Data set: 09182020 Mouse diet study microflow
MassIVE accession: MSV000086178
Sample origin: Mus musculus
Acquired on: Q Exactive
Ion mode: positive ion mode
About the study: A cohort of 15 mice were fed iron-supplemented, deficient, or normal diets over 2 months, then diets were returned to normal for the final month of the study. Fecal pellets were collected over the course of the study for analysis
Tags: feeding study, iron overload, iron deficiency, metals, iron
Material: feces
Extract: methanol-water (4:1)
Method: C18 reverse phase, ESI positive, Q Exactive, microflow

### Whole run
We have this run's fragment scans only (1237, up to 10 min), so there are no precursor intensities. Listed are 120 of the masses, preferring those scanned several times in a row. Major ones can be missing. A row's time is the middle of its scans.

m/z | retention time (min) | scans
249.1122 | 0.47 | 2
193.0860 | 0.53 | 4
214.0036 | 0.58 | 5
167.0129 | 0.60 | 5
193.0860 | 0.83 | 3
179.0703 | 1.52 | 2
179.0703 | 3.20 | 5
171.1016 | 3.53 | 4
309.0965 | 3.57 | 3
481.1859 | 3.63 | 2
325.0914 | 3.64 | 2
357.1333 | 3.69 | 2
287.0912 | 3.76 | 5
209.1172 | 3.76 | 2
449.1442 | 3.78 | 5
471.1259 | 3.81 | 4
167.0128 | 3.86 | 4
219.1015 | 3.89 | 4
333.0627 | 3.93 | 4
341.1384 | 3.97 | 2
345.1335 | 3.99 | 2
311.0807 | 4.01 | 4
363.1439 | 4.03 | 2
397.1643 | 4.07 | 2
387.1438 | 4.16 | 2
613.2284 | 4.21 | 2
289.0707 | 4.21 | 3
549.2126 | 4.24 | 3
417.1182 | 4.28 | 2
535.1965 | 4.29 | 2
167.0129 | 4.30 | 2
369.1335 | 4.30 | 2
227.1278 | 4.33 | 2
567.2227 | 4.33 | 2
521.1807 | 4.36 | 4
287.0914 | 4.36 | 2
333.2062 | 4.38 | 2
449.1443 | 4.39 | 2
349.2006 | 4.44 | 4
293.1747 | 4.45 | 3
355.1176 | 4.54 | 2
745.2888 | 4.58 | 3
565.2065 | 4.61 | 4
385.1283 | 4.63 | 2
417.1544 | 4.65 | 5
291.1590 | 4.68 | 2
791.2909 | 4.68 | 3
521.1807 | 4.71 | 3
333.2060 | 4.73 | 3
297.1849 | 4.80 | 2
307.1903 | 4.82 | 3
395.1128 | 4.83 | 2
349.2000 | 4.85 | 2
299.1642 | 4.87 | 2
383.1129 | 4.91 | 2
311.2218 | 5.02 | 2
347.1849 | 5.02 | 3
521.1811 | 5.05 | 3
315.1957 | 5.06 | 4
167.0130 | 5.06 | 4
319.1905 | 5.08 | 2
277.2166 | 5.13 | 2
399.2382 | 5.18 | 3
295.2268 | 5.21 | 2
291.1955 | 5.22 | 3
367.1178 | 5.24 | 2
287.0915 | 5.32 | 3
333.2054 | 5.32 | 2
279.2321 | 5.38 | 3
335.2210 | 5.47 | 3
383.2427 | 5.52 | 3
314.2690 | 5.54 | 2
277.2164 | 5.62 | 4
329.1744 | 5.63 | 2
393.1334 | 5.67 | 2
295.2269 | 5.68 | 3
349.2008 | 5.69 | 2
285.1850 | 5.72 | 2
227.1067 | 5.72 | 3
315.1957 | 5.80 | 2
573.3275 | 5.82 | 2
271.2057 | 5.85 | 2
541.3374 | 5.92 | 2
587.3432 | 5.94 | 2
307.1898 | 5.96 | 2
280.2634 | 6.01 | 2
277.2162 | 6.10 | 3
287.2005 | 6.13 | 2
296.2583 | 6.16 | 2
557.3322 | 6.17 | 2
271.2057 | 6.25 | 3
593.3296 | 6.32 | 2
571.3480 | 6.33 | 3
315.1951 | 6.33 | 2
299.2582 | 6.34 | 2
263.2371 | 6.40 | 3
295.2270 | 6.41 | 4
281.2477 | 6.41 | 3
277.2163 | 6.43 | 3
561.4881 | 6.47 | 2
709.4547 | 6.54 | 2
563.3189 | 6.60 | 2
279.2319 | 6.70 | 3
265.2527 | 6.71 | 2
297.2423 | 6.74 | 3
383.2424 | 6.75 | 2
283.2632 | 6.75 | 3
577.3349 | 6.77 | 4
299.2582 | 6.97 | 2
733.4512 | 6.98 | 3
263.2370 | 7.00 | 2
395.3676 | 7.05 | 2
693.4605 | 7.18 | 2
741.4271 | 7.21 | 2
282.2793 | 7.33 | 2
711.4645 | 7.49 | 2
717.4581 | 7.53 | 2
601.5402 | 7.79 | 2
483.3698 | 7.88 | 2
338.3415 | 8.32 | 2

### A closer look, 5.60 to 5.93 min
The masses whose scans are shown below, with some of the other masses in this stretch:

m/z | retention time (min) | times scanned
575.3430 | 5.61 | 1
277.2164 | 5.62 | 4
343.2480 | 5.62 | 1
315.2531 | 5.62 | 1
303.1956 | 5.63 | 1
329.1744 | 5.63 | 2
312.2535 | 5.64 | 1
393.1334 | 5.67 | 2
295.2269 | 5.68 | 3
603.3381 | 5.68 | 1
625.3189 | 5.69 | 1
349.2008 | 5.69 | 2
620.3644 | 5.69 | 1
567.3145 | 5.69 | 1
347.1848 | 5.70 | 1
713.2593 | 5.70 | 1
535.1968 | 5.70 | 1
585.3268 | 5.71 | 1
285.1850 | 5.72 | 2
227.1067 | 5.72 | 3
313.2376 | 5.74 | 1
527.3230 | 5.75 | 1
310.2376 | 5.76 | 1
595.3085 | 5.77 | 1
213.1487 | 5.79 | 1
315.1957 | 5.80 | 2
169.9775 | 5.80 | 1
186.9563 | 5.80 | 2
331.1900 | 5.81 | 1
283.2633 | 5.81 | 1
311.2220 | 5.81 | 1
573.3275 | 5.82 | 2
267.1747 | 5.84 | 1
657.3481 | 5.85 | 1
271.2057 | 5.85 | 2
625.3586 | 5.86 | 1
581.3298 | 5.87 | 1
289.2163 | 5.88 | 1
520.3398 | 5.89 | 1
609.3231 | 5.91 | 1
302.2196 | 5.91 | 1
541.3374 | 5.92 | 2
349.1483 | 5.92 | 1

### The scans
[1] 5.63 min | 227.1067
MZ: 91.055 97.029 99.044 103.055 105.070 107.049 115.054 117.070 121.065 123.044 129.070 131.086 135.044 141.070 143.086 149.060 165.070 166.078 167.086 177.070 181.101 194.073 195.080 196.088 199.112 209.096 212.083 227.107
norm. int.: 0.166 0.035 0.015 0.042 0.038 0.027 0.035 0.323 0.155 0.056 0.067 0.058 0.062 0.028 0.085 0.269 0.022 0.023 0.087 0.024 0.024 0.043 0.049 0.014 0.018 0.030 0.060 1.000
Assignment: Tentatively Pinosylvin methyl ether, COc1cc(O)cc(C=Cc2ccccc2)c1 (C15H14O2, [M+H]+). Confidence 0.65. Class: Stilbenes.
Peaks:
m/z 91.055 C7H7+
m/z 97.029 C5H5O2+
m/z 99.044 C5H7O2+
m/z 103.055 C8H7+
m/z 105.070 C8H9+
m/z 107.049 C7H7O+
m/z 115.054 C9H7+
m/z 117.070 C9H9+
m/z 121.065 C8H9O+
m/z 123.044 C7H7O2+
m/z 129.070 C10H9+ loss of C5H6O2
m/z 131.086 C10H11+ loss of C5H4O2
m/z 135.044 C8H7O2+ loss of C7H8
m/z 141.070 C11H9+ loss of C4H6O2
m/z 143.086 C11H11+ loss of C4H4O2
m/z 149.060 C9H9O2+ loss of C6H6
m/z 165.070 C13H9+ loss of C2H6O2
m/z 167.086 C13H11+ loss of C2H4O2
m/z 177.070 C14H9+
m/z 181.101 C14H13+ loss of CH2O2
m/z 194.073 C14H10O+•
m/z 195.080 C14H11O+ loss of CH4O
m/z 199.112 C14H15O+ loss of CO
m/z 209.096 C15H13O+ loss of H2O
m/z 212.083 C14H12O2+•
m/z 227.107 precursor
Structure candidates for C15H14O2 [M+H]+, most likely first:
Pinosylvin methyl ether, COc1cc(O)cc(C=Cc2ccccc2)c1 (65%)
C=C1C(OC)=CC(=O)C1C=Cc1ccccc1 (4%)
5-methoxy-2-[(E)-2-phenylethenyl]phenol, COc1ccc(C=Cc2ccccc2)c(O)c1 (3%)
something else (28%)

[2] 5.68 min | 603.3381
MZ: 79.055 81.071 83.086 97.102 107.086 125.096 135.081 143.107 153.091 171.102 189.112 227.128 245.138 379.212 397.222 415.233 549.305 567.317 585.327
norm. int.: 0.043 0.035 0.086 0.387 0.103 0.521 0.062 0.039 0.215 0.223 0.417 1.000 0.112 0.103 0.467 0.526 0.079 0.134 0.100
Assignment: Ion formula probably C30H51O12+.
Peaks:
m/z 79.055 C6H7+
m/z 83.086 C6H11+
m/z 97.102 C7H13+
m/z 107.086 C8H11+
m/z 125.096 C8H13O+
m/z 135.081 C9H11O+
m/z 153.091 C9H13O2+
m/z 171.102 C9H15O3+
m/z 189.112 C9H17O4+
m/z 227.128 C12H19O4+
m/z 245.138 C12H21O5+
m/z 379.212 C21H31O6+
m/z 397.222 C21H33O7+
m/z 415.233 C21H35O8+
m/z 567.317 C30H47O10+ loss of 2 H2O
m/z 585.327 C30H49O11+ loss of H2O

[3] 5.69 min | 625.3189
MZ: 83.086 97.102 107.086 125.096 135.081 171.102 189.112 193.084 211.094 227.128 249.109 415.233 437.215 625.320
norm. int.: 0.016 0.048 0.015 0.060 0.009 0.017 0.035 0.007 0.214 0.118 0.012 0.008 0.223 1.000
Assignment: Ion formula probably C30H50NaO12+.
Peaks:
m/z 83.086 C6H11+
m/z 97.102 C7H13+
m/z 107.086 C8H11+
m/z 125.096 C8H13O+
m/z 135.081 C9H11O+
m/z 171.102 C9H15O3+
m/z 189.112 C9H17O4+
m/z 211.094 C9H16NaO4+
m/z 227.128 C12H19O4+
m/z 249.109 C12H18NaO4+
m/z 437.215 C21H34NaO8+
m/z 625.320 precursor

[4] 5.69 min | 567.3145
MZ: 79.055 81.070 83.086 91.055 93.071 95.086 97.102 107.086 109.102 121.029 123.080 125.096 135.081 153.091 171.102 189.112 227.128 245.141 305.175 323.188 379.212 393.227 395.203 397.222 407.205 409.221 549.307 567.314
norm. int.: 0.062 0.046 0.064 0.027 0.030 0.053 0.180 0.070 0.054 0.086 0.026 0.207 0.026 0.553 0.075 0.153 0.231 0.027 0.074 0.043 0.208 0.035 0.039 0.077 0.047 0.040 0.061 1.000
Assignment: By mass alone: 171.102 C9H15O3+, 125.096 C8H13O+, 109.102 C8H13+, 107.086 C8H11+, 97.102 C7H13+, 95.086 C7H11+, 93.071 C7H9+, 83.086 C6H11+, 81.070 C6H9+. Formula candidates: C28H48NaO10+ 0.38.

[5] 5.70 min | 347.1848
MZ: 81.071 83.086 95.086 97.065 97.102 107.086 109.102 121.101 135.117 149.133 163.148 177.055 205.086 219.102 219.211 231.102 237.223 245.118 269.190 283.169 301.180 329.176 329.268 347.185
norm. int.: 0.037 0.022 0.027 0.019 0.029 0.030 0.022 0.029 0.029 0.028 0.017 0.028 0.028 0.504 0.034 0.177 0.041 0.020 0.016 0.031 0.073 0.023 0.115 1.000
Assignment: Ion C20H27O5+, likely [M+H]+ of C20H26O5; structure open. Confidence 0.77.
Peaks:
m/z 81.071 C6H9+
m/z 83.086 C6H11+
m/z 95.086 C7H11+
m/z 97.102 C7H13+
m/z 107.086 C8H11+
m/z 109.102 C8H13+
m/z 135.117 C10H15+
m/z 149.133 C11H17+
m/z 177.055 C10H9O3+
m/z 205.086 C12H13O3+
m/z 219.102 C13H15O3+
m/z 231.102 C14H15O3+
m/z 245.118 C15H17O3+
m/z 301.180 C19H25O3+ loss of CH2O2
m/z 329.176 C20H25O4+ loss of H2O
m/z 347.185 precursor

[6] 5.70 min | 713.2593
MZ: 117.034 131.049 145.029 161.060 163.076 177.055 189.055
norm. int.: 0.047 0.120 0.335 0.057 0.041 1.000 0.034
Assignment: Ion C40H41O12+, likely [M+H]+ of C40H40O12; structure open. Confidence 0.85.
Peaks:
m/z 117.034 C8H5O+
m/z 131.049 C9H7O+
m/z 145.029 C9H5O2+
m/z 161.060 C10H9O2+
m/z 163.076 C10H11O2+
m/z 177.055 C10H9O3+
Structure candidates, most likely first:
COc1cc(C=CC(=O)OCCCc2ccc(OC)c3c2C(COC(=O)C=Cc2ccc(O)c(OC)c2)C(c2ccc(O)c(OC)c2)O3)ccc1O as [M+H]+ (15%)
Boehmenan, COc1cc(C=CC(=O)OCCCc2cc(OC)c3c(c2)C(COC(=O)C=Cc2ccc(O)c(OC)c2)C(c2ccc(O)c(OC)c2)O3)ccc1O as [M+H]+ (13%)
Erythro-carolignan E, COc1cc(C=CC(=O)OCCCc2ccc(OC(COC(=O)C=Cc3ccc(O)c(OC)c3)C(O)c3ccc(O)c(OC)c3)c(OC)c2)ccc1O as [M+H-H2O]+ (4%)
something else (68%)

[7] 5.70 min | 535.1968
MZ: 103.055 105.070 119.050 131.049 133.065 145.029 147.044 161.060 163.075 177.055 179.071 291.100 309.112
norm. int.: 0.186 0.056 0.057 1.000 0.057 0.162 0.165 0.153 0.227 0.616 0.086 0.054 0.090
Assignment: Ion formula probably C30H31O9+. Confidence 0.82.
Peaks:
m/z 103.055 C8H7+
m/z 105.070 C8H9+
m/z 119.050 C8H7O+
m/z 131.049 C9H7O+
m/z 133.065 C9H9O+
m/z 145.029 C9H5O2+
m/z 147.044 C9H7O2+
m/z 161.060 C10H9O2+
m/z 163.075 C10H11O2+
m/z 177.055 C10H9O3+
m/z 179.071 C10H11O3+
m/z 309.112 C19H17O4+

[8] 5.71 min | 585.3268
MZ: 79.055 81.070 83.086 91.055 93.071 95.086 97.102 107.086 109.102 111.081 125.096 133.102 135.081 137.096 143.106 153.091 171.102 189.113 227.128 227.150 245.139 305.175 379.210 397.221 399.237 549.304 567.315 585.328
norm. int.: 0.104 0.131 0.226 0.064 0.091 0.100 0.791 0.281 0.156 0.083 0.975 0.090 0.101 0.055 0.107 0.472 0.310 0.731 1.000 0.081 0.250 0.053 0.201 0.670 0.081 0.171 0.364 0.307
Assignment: Ion formula probably C30H49O11+.
Peaks:
m/z 79.055 C6H7+
m/z 81.070 C6H9+
m/z 83.086 C6H11+
m/z 91.055 C7H7+
m/z 93.071 C7H9+
m/z 95.086 C7H11+
m/z 97.102 C7H13+
m/z 107.086 C8H11+
m/z 109.102 C8H13+
m/z 111.081 C7H11O+
m/z 125.096 C8H13O+
m/z 133.102 C10H13+
m/z 135.081 C9H11O+
m/z 137.096 C9H13O+
m/z 143.106 C8H15O2+
m/z 153.091 C9H13O2+
m/z 171.102 C9H15O3+
m/z 189.113 C9H17O4+
m/z 227.128 C12H19O4+
m/z 245.139 C12H21O5+
m/z 305.175 C18H25O4+
m/z 399.237 C21H35O7+
m/z 585.328 precursor

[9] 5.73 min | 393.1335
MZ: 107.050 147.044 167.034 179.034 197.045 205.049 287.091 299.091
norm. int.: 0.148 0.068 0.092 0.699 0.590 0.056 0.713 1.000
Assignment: Ion C23H21O6+, likely [M+H]+ of C23H20O6; structure open. Confidence 1.00. Class: Diarylheptanoids.
Peaks:
m/z 107.050 C7H7O+
m/z 147.044 C9H7O2+
m/z 167.034 C8H7O4+
m/z 179.034 C9H7O4+
m/z 197.045 C9H9O5+
m/z 205.049 C11H9O4+
m/z 287.091 C16H15O5+
m/z 299.091 C17H15O5+ loss of C6H6O
Structure candidates for C23H20O6 [M+H]+, most likely first:
COc1cc(O)c(Cc2ccccc2O)c(O)c1C(=O)C=Cc1ccc(O)cc1 (17%)
methylphelligrin A, COc1cc2c(c(O)c1Cc1ccccc1O)C(=O)CC(c1ccc(O)cc1)O2 (14%)
Methylphelligrin B, COc1cc(O)c2c(c1Cc1ccccc1O)OC(c1ccc(O)cc1)CC2=O (11%)
COc1cc(O)c(Cc2ccccc2O)c2c1C(=O)CC(c1ccc(O)cc1)O2 (in silico) (10%)
something else (48%)

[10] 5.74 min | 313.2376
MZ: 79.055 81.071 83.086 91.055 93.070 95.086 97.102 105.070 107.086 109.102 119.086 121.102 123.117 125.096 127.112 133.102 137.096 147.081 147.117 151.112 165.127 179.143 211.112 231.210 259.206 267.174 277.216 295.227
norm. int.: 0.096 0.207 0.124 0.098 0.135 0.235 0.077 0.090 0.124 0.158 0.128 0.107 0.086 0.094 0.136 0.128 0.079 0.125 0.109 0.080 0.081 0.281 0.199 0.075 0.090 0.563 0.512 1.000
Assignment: Ion C18H33O4+, likely [M+H]+ of C18H32O4; structure open. Confidence 0.72.
Peaks:
m/z 79.055 C6H7+
m/z 81.071 C6H9+
m/z 83.086 C6H11+
m/z 91.055 C7H7+
m/z 93.070 C7H9+
m/z 95.086 C7H11+
m/z 97.102 C7H13+
m/z 105.070 C8H9+
m/z 107.086 C8H11+
m/z 109.102 C8H13+
m/z 119.086 C9H11+
m/z 123.117 C9H15+
m/z 125.096 C8H13O+
m/z 127.112 C8H15O+
m/z 133.102 C10H13+
m/z 137.096 C9H13O+
m/z 147.081 C10H11O+
m/z 147.117 C11H15+
m/z 151.112 C10H15O+
m/z 165.127 C11H17O+
m/z 179.143 C12H19O+
m/z 231.210 C17H27+
m/z 259.206 C18H27O+ loss of 3 H2O
m/z 277.216 C18H29O2+ loss of 2 H2O
m/z 295.227 C18H31O3+ loss of H2O

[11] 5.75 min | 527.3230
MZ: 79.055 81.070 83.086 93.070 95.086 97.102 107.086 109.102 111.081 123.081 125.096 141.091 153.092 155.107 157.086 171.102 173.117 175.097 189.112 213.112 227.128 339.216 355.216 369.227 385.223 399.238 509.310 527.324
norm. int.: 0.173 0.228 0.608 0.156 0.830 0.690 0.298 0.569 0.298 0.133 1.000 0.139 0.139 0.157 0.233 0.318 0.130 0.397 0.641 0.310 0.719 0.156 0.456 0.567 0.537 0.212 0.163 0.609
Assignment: By mass alone: 173.117 C9H17O3+, 171.102 C9H15O3+, 157.086 C8H13O3+, 155.107 C9H15O2+, 153.092 C9H13O2+, 141.091 C8H13O2+, 125.096 C8H13O+, 123.081 C8H11O+, 111.081 C7H11O+, 109.102 C8H13+, 107.086 C8H11+, 97.102 C7H13+, 95.086 C7H11+, 93.070 C7H9+, 81.070 C6H9+. Formula candidates: C28H47O9+ 0.45; C29H43N4O5+ 0.18.

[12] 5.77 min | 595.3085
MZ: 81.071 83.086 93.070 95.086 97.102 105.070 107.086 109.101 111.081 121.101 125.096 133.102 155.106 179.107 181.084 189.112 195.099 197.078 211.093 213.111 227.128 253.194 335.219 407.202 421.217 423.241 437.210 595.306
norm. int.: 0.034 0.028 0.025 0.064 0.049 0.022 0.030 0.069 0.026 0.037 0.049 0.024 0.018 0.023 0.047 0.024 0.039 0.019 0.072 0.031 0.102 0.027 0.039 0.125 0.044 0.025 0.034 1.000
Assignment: By mass alone: 133.102 C10H13+, 125.096 C8H13O+, 111.081 C7H11O+, 109.101 C8H13+, 107.086 C8H11+, 105.070 C8H9+, 97.102 C7H13+, 95.086 C7H11+, 93.070 C7H9+, 83.086 C6H11+.

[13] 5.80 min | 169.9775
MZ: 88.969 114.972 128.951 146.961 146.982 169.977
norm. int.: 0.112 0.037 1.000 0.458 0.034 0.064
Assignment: Likely inorganic or metal-containing ion. Confidence 0.80.

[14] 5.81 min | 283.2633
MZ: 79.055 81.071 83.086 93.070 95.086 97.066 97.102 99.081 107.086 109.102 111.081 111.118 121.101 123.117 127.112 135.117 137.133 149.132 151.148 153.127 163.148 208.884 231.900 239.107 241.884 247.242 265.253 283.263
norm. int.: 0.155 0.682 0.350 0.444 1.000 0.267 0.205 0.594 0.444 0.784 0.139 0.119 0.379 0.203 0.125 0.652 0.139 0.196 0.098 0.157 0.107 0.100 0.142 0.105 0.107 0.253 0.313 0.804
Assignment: Ion C18H35O2+, likely [M+H]+ of C18H34O2; structure open. Confidence 0.84. Class: Fatty Acyls.
Peaks:
m/z 79.055 C6H7+
m/z 81.071 C6H9+
m/z 83.086 C6H11+
m/z 93.070 C7H9+
m/z 95.086 C7H11+
m/z 97.066 C6H9O+
m/z 97.102 C7H13+
m/z 99.081 C6H11O+
m/z 107.086 C8H11+
m/z 109.102 C8H13+
m/z 111.081 C7H11O+
m/z 111.118 C8H15+
m/z 123.117 C9H15+
m/z 127.112 C8H15O+
m/z 135.117 C10H15+
m/z 137.133 C10H17+
m/z 149.132 C11H17+
m/z 151.148 C11H19+
m/z 153.127 C10H17O+
m/z 247.242 C18H31+ loss of 2 H2O
m/z 265.253 C18H33O+ loss of H2O
m/z 283.263 precursor

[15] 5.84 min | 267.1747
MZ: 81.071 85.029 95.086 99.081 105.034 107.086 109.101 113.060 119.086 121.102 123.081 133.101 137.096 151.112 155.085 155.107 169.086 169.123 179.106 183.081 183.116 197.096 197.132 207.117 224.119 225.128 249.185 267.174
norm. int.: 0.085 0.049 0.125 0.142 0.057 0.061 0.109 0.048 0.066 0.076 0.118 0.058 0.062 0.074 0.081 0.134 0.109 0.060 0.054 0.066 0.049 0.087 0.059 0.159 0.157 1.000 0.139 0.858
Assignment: Ion formula probably C19H23O+. Confidence 0.57.
Peaks:
m/z 81.071 C6H9+
m/z 95.086 C7H11+
m/z 99.081 C6H11O+
m/z 105.034 C7H5O+
m/z 107.086 C8H11+
m/z 109.101 C8H13+
m/z 119.086 C9H11+
m/z 123.081 C8H11O+
m/z 133.101 C10H13+
m/z 137.096 C9H13O+
m/z 151.112 C10H15O+
m/z 155.085 C12H11+
m/z 183.081 C13H11O+ loss of C6H12
m/z 183.116 C14H15+ loss of C5H8O
m/z 197.096 C14H13O+ loss of C5H10
m/z 197.132 C15H17+ loss of C4H6O
m/z 207.117 C16H15+ loss of C3H8O
m/z 224.119 C16H16O+•
m/z 225.128 C16H17O+ loss of C3H6
m/z 267.174 precursor

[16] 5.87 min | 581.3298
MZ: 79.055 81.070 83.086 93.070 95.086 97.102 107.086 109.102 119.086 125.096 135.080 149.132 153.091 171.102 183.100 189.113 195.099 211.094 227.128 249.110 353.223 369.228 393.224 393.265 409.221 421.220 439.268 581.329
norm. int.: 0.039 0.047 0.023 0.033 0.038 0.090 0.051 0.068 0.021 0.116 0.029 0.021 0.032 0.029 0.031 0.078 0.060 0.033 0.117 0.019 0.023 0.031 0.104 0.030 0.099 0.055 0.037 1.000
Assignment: Ion formula probably C29H50NaO10+. The call may need more than this one scan. Confidence 0.58.
Peaks:
m/z 79.055 C6H7+
m/z 81.070 C6H9+
m/z 83.086 C6H11+
m/z 93.070 C7H9+
m/z 95.086 C7H11+
m/z 97.102 C7H13+
m/z 107.086 C8H11+
m/z 109.102 C8H13+
m/z 119.086 C9H11+
m/z 125.096 C8H13O+
m/z 135.080 C9H11O+
m/z 149.132 C11H17+
m/z 153.091 C9H13O2+
m/z 171.102 C9H15O3+
m/z 183.100 C8H16NaO3+
m/z 189.113 C9H17O4+
m/z 195.099 C9H16NaO3+
m/z 211.094 C9H16NaO4+
m/z 227.128 C12H19O4+
m/z 249.110 C12H18NaO4+
m/z 369.228 C20H33O6+
m/z 393.265 C23H37O5+
m/z 409.221 C20H34NaO7+
m/z 421.220 C21H34NaO7+
m/z 439.268 C22H40NaO7+
m/z 581.329 precursor

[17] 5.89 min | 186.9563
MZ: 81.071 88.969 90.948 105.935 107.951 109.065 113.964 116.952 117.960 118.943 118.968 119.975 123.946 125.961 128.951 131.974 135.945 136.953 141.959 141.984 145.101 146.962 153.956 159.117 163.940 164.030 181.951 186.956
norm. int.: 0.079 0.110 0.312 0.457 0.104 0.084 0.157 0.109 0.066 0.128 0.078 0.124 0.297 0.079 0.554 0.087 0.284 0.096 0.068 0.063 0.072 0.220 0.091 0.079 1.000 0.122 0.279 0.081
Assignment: Likely inorganic or metal-containing ion. Confidence 0.80.

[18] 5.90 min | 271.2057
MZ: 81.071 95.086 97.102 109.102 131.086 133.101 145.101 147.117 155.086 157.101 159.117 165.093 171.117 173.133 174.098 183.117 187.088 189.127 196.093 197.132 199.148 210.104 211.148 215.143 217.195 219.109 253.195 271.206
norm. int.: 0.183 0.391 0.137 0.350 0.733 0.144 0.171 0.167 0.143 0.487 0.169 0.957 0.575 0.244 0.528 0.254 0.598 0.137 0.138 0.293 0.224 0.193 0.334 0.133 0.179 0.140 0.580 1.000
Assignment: Composition C19H27O+; not identified further. Confidence 0.99.
Peaks:
m/z 81.071 C6H9+
m/z 95.086 C7H11+
m/z 97.102 C7H13+
m/z 109.102 C8H13+
m/z 131.086 C10H11+
m/z 133.101 C10H13+
m/z 145.101 C11H13+
m/z 147.117 C11H15+
m/z 155.086 C12H11+
m/z 157.101 C12H13+
m/z 159.117 C12H15+
m/z 171.117 C13H15+
m/z 173.133 C13H17+ loss of C6H10O
m/z 183.117 C14H15+ loss of C5H12O
m/z 189.127 C13H17O+ loss of C6H10
m/z 197.132 C15H17+ loss of C4H10O
m/z 199.148 C15H19+ loss of C4H8O
m/z 211.148 C16H19+ loss of C3H8O
m/z 215.143 C15H19O+ loss of C4H8
m/z 217.195 C16H25+ loss of C3H2O
m/z 253.195 C19H25+ loss of H2O
m/z 271.206 precursor
Structure candidates for C19H26O [M+H]+, most likely first:
C=C(C)c1ccc2c(c1)CCC1C(C)(O)CCCC21C (in silico) (12%)
C=C1CCCC2(C)c3ccc(C(C)(C)O)cc3CCC12 (in silico) (7%)
C=C1CCCC2(C)c3ccc(C(C)C)cc3C(O)CC12 (5%)
something else (76%)

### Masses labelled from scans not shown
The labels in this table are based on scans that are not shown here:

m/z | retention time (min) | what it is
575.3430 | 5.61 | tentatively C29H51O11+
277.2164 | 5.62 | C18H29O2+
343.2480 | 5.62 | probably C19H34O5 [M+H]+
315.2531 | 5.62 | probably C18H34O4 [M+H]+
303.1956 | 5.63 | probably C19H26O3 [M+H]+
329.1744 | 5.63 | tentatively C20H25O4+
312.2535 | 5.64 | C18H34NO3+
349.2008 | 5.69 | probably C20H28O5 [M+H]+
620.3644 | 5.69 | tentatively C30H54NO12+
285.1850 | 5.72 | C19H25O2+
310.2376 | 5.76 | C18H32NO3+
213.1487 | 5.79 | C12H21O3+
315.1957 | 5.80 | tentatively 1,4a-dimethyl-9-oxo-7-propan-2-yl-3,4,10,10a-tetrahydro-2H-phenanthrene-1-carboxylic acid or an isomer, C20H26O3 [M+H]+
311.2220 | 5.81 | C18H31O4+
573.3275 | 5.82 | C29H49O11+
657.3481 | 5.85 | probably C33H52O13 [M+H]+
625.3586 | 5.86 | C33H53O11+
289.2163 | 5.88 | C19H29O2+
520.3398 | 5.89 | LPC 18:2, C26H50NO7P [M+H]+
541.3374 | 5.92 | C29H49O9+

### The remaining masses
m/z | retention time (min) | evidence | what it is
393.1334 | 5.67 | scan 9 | probably C23H20O6 [M+H]+
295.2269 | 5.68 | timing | probably [M+H-H2O]+ of the molecule that gives 313.2376 (C18H32O4)
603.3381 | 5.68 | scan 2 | tentatively C30H51O12+
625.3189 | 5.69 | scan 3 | tentatively C30H50NaO12+
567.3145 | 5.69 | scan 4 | unassigned
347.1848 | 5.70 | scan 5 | probably C20H26O5 [M+H]+
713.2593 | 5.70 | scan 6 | probably C40H40O12 [M+H]+
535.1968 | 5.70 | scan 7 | tentatively C30H31O9+
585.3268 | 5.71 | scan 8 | tentatively C30H49O11+
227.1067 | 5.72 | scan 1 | tentatively Pinosylvin methyl ether, C15H14O2 [M+H]+
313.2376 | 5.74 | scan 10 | probably C18H32O4 [M+H]+
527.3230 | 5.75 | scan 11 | unassigned
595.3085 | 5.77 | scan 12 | unassigned
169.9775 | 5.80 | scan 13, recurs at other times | probably an inorganic or metal-containing ion (perhaps background, or a peak's tail)
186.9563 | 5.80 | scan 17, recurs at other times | probably an inorganic or metal-containing ion (perhaps background, or a peak's tail)
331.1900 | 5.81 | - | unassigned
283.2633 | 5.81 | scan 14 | probably C18H34O2 [M+H]+
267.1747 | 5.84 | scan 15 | tentatively C19H23O+
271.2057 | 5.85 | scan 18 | C19H27O+
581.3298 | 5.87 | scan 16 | tentatively C29H50NaO10+
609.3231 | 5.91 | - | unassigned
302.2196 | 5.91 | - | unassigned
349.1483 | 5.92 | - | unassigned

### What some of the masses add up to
- At 5.74 min, 2 masses probably come from one molecule, C18H32O4: 313.2376 [M+H]+ and 295.2269 [M+H-H2O]+.